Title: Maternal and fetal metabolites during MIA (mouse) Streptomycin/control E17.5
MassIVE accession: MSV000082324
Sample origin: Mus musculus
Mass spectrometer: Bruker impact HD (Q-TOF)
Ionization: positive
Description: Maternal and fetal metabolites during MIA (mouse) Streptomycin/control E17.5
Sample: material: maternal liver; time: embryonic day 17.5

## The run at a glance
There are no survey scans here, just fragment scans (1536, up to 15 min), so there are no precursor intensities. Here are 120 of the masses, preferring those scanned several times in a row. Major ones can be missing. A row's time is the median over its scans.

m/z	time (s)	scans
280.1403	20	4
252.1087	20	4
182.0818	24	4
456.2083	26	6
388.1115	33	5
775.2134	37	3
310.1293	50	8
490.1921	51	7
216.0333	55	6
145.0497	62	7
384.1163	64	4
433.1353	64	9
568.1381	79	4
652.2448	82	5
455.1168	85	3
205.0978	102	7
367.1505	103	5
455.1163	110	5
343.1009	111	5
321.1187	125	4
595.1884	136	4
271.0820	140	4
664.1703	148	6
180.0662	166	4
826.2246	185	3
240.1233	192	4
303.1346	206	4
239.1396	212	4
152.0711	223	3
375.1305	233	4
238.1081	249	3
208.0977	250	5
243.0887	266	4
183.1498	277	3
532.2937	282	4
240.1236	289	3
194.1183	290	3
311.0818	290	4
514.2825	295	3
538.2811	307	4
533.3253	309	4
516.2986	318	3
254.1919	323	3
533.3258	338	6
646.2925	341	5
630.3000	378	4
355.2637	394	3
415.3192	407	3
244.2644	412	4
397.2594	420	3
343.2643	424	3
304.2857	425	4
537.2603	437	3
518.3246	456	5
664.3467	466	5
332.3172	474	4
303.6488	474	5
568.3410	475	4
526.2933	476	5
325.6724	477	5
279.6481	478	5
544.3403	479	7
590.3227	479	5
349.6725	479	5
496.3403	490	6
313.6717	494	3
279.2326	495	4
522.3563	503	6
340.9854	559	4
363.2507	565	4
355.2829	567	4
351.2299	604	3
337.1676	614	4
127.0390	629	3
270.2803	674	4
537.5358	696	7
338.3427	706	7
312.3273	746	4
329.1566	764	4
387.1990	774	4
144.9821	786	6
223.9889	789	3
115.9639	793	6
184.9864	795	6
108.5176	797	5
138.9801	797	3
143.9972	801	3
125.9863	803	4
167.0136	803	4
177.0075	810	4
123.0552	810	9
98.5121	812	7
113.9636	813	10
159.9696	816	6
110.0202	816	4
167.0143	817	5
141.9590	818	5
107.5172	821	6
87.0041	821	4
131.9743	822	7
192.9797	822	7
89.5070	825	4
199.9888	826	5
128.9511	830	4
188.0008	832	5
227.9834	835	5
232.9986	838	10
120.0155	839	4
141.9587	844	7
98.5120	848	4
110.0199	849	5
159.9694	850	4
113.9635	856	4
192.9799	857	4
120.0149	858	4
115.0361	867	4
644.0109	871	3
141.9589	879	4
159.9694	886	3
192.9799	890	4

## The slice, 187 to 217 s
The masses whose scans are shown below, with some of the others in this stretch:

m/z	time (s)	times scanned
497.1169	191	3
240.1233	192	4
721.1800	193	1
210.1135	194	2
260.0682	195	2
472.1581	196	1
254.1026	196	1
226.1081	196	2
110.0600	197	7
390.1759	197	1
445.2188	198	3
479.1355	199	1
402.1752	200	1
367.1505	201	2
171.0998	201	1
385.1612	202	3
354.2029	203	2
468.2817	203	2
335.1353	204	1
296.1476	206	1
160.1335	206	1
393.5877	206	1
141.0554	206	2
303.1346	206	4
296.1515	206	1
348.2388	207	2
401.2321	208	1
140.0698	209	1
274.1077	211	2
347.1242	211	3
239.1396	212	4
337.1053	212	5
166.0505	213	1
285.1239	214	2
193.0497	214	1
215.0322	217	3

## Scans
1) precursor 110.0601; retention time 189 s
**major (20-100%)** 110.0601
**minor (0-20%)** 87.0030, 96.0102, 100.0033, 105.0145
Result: The ion is C6H8NO+.

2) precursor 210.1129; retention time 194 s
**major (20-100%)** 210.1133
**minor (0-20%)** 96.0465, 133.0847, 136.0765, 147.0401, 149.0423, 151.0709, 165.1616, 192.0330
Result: C11H16NO3+; most likely C11H15NO3 as [M+H]+. No structure assigned.

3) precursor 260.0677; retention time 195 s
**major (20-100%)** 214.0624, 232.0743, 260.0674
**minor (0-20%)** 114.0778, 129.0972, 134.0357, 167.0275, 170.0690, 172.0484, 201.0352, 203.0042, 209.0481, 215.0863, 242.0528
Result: Mass differences fit CO to 232.0743, CH2O2 to 214.0624. Formula: undetermined. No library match.

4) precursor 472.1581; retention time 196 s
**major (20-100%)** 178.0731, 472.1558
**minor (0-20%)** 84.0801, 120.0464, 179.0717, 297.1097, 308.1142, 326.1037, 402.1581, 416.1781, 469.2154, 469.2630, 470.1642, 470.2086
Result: C20H22N7O7+; most likely C20H21N7O7 as [M+H]+. No structure assigned. Estimated probability 0.78.
Annotated peaks: 472.1558 = precursor; 179.0717 = C10H11O3+; 178.0731 = C7H8N5O+; 84.0801 = C5H10N+
Chance of each structure for C20H21N7O7 [M+H]+: 10-Formyldihydrofolate, Nc1nc2c(c(=O)[nH]1)N=C(CN(C=O)c1ccc(C(=O)NC(CCC(=O)O)C(=O)O)cc1)CN2 (47%); other (53%)

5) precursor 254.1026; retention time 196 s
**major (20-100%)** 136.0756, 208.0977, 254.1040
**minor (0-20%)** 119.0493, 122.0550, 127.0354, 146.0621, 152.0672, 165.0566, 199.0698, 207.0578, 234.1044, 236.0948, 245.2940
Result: [M+H]+ of C12H15NO5; a weak lead is N-Lactoyl-tyrosine (N-Lac-Tyr), CC(O)C(=O)NC(Cc1ccc(O)cc1)C(=O)O or something close to it. Estimated probability 0.58. Likely class: Carboxylic acids and derivatives.
Annotated peaks: 254.1040 = precursor; 208.0977 = C11H14NO3+ (CH2O2 lost); 136.0756 = C8H10NO+ (C4H6O4 lost); 119.0493 = C8H7O+ (C4H9NO4 lost)
Chance of each structure for C12H15NO5 [M+H]+: N-Lactoyl-tyrosine (N-Lac-Tyr), CC(O)C(=O)NC(Cc1ccc(O)cc1)C(=O)O (32%); COCC(=O)NC(Cc1ccc(O)cc1)C(=O)O (7%); 3-hydroxypropionyl tyrosine, O=C(CCO)NC(Cc1ccc(O)cc1)C(=O)O (5%); other (56%)

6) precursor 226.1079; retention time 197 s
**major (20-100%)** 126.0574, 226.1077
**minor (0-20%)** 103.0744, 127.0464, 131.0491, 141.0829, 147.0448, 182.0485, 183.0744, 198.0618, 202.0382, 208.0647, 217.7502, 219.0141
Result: Best ion formula, uncertain: C11H16NO4+. A better scan would help confirm this.

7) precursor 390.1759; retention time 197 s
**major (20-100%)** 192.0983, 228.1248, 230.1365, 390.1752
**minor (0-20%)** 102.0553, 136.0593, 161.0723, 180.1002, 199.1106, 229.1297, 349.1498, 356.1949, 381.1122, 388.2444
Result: Mass differences fit C6H10O5 to 228.1248. By mass alone: 102.0553 C4H8NO2+. Formula: undetermined. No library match.

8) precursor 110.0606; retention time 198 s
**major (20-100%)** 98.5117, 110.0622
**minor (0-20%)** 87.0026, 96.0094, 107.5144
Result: Best ion formula, uncertain: C6H8NO+. Some main peaks are unassigned, so the spectrum may be mixed.

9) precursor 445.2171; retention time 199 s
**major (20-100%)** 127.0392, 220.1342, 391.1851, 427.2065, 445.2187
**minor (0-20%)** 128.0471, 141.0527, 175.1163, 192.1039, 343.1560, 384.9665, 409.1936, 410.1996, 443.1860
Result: Mass differences fit H2O to 427.2065, 3 H2O to 391.1851. Formula: undetermined. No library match.

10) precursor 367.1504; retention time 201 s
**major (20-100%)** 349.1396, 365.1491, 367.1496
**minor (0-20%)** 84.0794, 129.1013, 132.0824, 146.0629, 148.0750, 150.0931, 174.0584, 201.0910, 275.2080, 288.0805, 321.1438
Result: Mass differences fit H2O to 349.1396, CH2O2 to 321.1438. By mass alone: 132.0824 C9H10N+. Formula: undetermined. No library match.

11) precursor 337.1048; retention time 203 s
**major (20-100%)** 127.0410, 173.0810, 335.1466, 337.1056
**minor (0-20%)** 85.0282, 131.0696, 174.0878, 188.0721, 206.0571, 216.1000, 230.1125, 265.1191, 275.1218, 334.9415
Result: By mass alone: 85.0282 C4H5O2+. Formula: undetermined. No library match.

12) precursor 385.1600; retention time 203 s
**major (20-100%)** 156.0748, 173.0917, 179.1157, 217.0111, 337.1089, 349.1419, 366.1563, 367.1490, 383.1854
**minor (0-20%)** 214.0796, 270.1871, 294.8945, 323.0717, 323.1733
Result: Mass differences fit H2O to 367.1490. Formula: undetermined. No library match.

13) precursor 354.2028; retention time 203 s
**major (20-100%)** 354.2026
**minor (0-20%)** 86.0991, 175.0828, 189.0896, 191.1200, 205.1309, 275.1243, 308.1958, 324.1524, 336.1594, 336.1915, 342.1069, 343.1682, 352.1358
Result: Mass differences fit H2O to 336.1915, CH2O2 to 308.1958. Formula: undetermined. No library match.

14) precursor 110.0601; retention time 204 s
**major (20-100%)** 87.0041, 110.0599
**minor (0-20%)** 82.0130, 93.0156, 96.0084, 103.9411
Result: The ion is C6H8NO+.

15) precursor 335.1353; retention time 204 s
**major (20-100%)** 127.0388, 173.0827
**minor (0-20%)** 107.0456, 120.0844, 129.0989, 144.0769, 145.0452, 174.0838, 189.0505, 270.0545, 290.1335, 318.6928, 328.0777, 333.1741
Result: Mass differences fit C6H10O5 to 173.0827. Formula: undetermined. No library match.

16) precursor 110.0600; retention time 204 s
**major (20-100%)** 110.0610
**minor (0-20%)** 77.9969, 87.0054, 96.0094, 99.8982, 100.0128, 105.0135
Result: The ion is C6H8NO+. A better scan would help confirm this.

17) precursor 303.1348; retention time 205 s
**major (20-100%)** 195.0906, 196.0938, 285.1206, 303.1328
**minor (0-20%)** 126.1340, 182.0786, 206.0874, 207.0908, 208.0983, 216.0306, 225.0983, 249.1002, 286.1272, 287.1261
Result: C16H19N2O4+; most likely C16H18N2O4 as [M+H]+. No structure assigned. A better scan would help confirm this. Estimated probability 0.75.
Annotated peaks: 303.1328 = precursor; 216.0306 = C11H6NO4+ (C5H13N lost); 208.0983 = C11H14NO3+ (C5H5NO lost); 207.0908 = C14H11N2+; 195.0906 = C13H11N2+ (C3H8O4 lost)

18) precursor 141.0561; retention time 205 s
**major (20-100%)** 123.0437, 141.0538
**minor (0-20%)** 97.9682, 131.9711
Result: Best ion formula, uncertain: C7H9O3+. A better scan would help confirm this. Estimated probability 0.70.
Annotated peaks: 141.0538 = precursor; 123.0437 = C7H7O2+ (H2O lost)

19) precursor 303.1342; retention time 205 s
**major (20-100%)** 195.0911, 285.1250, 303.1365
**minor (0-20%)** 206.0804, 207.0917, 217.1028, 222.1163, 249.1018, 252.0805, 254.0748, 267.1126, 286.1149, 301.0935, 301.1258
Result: C16H19N2O4+; most likely C16H18N2O4 as [M+H]+. No structure assigned. Estimated probability 0.83.
Annotated peaks: 303.1365 = precursor; 285.1250 = C16H17N2O3+ (H2O lost); 267.1126 = C16H15N2O2+ (2 H2O lost); 249.1018 = C16H13N2O+ (3 H2O lost); 207.0917 = C14H11N2+; 206.0804 = C11H12NO3+ (C5H7NO lost); 195.0911 = C13H11N2+ (C3H8O4 lost)
Chance of each structure for C16H18N2O4 [M+H]+: Aspergillspin B, OCC(O)C(O)CC(O)c1nccc2c1[nH]c1ccccc12 (38%); other (62%)

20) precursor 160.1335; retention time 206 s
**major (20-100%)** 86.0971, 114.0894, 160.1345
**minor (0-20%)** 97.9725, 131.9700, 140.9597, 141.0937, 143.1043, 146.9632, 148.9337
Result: The ion is C8H18NO2+. Estimated probability 1.00. Likely class: Carboxylic acids and derivatives.
Annotated peaks: 160.1345 = precursor; 86.0971 = C5H12N+ (C3H6O2 lost)

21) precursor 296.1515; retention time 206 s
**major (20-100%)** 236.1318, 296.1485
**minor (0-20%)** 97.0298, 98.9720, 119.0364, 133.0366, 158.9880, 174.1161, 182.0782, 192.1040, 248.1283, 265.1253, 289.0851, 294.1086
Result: Mass differences fit C2H4O2 to 236.1318. By mass alone: 97.0298 C5H5O2+. Formula: undetermined. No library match.

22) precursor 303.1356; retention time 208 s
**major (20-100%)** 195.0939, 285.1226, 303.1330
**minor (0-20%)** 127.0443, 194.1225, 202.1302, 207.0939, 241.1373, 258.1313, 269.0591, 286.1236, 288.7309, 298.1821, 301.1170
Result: Best ion formula, uncertain: C16H19N2O4+. A better scan would help confirm this.

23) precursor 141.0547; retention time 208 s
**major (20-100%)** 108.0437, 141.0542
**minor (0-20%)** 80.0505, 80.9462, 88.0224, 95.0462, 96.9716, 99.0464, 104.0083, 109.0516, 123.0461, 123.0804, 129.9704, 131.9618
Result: Best ion formula, uncertain: C7H9O3+.

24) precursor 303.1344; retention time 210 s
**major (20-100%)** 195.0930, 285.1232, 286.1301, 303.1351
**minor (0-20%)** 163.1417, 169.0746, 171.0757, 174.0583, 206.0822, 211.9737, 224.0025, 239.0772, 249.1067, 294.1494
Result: C16H19N2O4+; most likely C16H18N2O4 as [M+H]+. No structure assigned. Estimated probability 0.80.
Annotated peaks: 303.1351 = precursor; 285.1232 = C16H17N2O3+ (H2O lost); 206.0822 = C11H12NO3+ (C5H7NO lost); 195.0930 = C13H11N2+ (C3H8O4 lost); 171.0757 = C7H11N2O3+ (C9H8O lost)

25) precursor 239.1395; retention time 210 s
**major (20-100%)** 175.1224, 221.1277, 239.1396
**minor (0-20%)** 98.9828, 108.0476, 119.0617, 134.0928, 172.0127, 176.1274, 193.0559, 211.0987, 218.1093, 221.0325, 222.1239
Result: Best ion formula, uncertain: C12H19N2O3+. Estimated probability 0.59.
Annotated peaks: 239.1396 = precursor; 221.1277 = C12H17N2O2+ (H2O lost); 175.1224 = C11H15N2+ (CH2O2 + H2O lost); 119.0617 = C7H7N2+ (C5H12O3 lost)

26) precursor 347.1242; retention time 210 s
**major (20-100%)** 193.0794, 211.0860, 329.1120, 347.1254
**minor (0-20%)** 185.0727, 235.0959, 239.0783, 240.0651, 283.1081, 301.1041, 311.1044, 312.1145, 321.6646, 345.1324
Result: C17H19N2O6+; most likely C17H18N2O6 as [M+H]+. No structure assigned. Estimated probability 0.86.
Annotated peaks: 347.1254 = precursor; 329.1120 = C17H17N2O5+ (H2O lost); 311.1044 = C17H15N2O4+ (2 H2O lost); 283.1081 = C16H15N2O3+ (CH2O2 + H2O lost); 240.0651 = C14H10NO3+ (C3H9NO3 lost); 235.0959 = C13H15O4+ (C4H4N2O2 lost); 211.0860 = C13H11N2O+ (C4H8O5 lost); 185.0727 = C11H9N2O+ (C6H10O5 lost)
Chance of each structure for C17H18N2O6 [M+H]+: Nifedipine, COC(=O)C1=C(C)NC(C)=C(C(=O)OC)C1c1ccccc1[N+](=O)[O-] (26%); CCOc1c(C)cc(-c2c(C(=O)O)c(N)[nH]c(=O)c2C(=O)O)cc1C (3%); other (71%)

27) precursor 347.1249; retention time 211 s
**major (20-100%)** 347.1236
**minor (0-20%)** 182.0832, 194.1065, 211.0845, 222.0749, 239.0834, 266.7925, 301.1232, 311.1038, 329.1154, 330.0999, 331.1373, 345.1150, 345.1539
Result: C17H19N2O6+; most likely C17H18N2O6 as [M+H]+. No structure assigned. Estimated probability 0.85.
Annotated peaks: 347.1236 = precursor; 330.0999 = C17H16NO6+ (NH3 lost); 329.1154 = C17H17N2O5+ (H2O lost); 311.1038 = C17H15N2O4+ (2 H2O lost); 239.0834 = C14H11N2O2+ (C3H8O4 lost); 222.0749 = C11H12NO4+ (C6H7NO2 lost)
Chance of each structure for C17H18N2O6 [M+H]+: Nifedipine, COC(=O)C1=C(C)NC(C)=C(C(=O)OC)C1c1ccccc1[N+](=O)[O-] (22%); other (78%)

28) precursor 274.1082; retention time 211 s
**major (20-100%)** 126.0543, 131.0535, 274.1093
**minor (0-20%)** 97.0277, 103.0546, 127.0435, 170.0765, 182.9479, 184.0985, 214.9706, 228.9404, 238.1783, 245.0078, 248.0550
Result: C15H16NO4+; most likely C15H15NO4 as [M+H]+. No structure assigned.

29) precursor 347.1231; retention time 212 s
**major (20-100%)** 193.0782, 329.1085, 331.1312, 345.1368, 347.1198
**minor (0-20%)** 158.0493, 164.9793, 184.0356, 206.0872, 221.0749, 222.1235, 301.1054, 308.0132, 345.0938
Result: Formula: undetermined. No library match.

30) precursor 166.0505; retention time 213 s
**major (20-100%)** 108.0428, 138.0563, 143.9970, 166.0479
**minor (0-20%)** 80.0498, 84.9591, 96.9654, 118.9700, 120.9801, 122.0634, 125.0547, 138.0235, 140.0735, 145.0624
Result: Mass differences fit CO to 138.0563, C3H2O3 to 80.0498. By mass alone: 138.0563 C7H8NO2+, 80.0498 C5H6N+. Formula: undetermined. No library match.

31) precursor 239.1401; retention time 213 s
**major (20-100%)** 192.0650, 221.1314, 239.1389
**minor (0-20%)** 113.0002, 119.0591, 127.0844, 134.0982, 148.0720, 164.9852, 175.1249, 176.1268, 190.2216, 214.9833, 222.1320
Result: Best ion formula, uncertain: C12H19N2O3+. The call may need more than this one scan.

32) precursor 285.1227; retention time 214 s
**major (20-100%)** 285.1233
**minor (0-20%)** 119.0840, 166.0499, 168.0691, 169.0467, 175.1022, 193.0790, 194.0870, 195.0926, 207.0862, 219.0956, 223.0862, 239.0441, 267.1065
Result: Best ion formula, uncertain: C16H17N2O3+. A better scan would help confirm this.

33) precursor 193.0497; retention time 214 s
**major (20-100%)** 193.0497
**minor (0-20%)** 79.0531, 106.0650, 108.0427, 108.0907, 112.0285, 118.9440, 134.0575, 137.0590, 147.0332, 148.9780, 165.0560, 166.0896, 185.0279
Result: Best ion formula, uncertain: C10H9O4+.

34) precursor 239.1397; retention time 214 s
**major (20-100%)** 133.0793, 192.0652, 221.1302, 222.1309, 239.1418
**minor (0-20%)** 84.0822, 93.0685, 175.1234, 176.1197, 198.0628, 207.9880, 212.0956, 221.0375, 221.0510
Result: Best ion formula, uncertain: C12H19N2O3+. The call may need more than this one scan.

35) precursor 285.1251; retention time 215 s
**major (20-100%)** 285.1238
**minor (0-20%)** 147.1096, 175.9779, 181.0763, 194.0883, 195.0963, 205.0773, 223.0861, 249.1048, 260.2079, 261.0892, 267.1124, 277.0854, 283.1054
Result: Best ion formula, uncertain: C16H17N2O3+.

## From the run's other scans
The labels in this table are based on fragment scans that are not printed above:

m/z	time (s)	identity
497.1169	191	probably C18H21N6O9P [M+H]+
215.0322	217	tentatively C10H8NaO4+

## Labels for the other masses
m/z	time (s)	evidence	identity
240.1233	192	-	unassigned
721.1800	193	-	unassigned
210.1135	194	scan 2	probably C11H15NO3 [M+H]+
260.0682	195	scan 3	unassigned
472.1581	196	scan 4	probably C20H21N7O7 [M+H]+
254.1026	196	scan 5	tentatively N-Lactoyl-tyrosine (N-Lac-Tyr) or an isomer, C12H15NO5 [M+H]+
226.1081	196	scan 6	tentatively C11H16NO4+
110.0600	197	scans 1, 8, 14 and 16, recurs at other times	probably C6H8NO+ (perhaps background, or a peak's tail)
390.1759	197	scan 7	unassigned
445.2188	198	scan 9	unassigned
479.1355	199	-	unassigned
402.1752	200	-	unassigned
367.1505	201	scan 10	unassigned
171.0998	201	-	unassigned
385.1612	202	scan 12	unassigned
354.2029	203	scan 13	unassigned
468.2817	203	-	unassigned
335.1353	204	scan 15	unassigned
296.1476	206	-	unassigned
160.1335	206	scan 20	C8H18NO2+
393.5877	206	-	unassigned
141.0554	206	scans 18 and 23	tentatively C7H9O3+
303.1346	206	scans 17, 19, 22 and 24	probably C16H18N2O4 [M+H]+
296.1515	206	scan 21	unassigned
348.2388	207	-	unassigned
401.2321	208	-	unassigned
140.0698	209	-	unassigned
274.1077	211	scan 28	probably C15H15NO4 [M+H]+
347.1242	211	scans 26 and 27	probably C17H18N2O6 [M+H]+
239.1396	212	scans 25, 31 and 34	tentatively C12H19N2O3+
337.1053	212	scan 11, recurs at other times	unassigned (perhaps background, or a peak's tail)
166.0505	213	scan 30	unassigned
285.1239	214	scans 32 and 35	tentatively C16H17N2O3+
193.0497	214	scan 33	tentatively C10H9O4+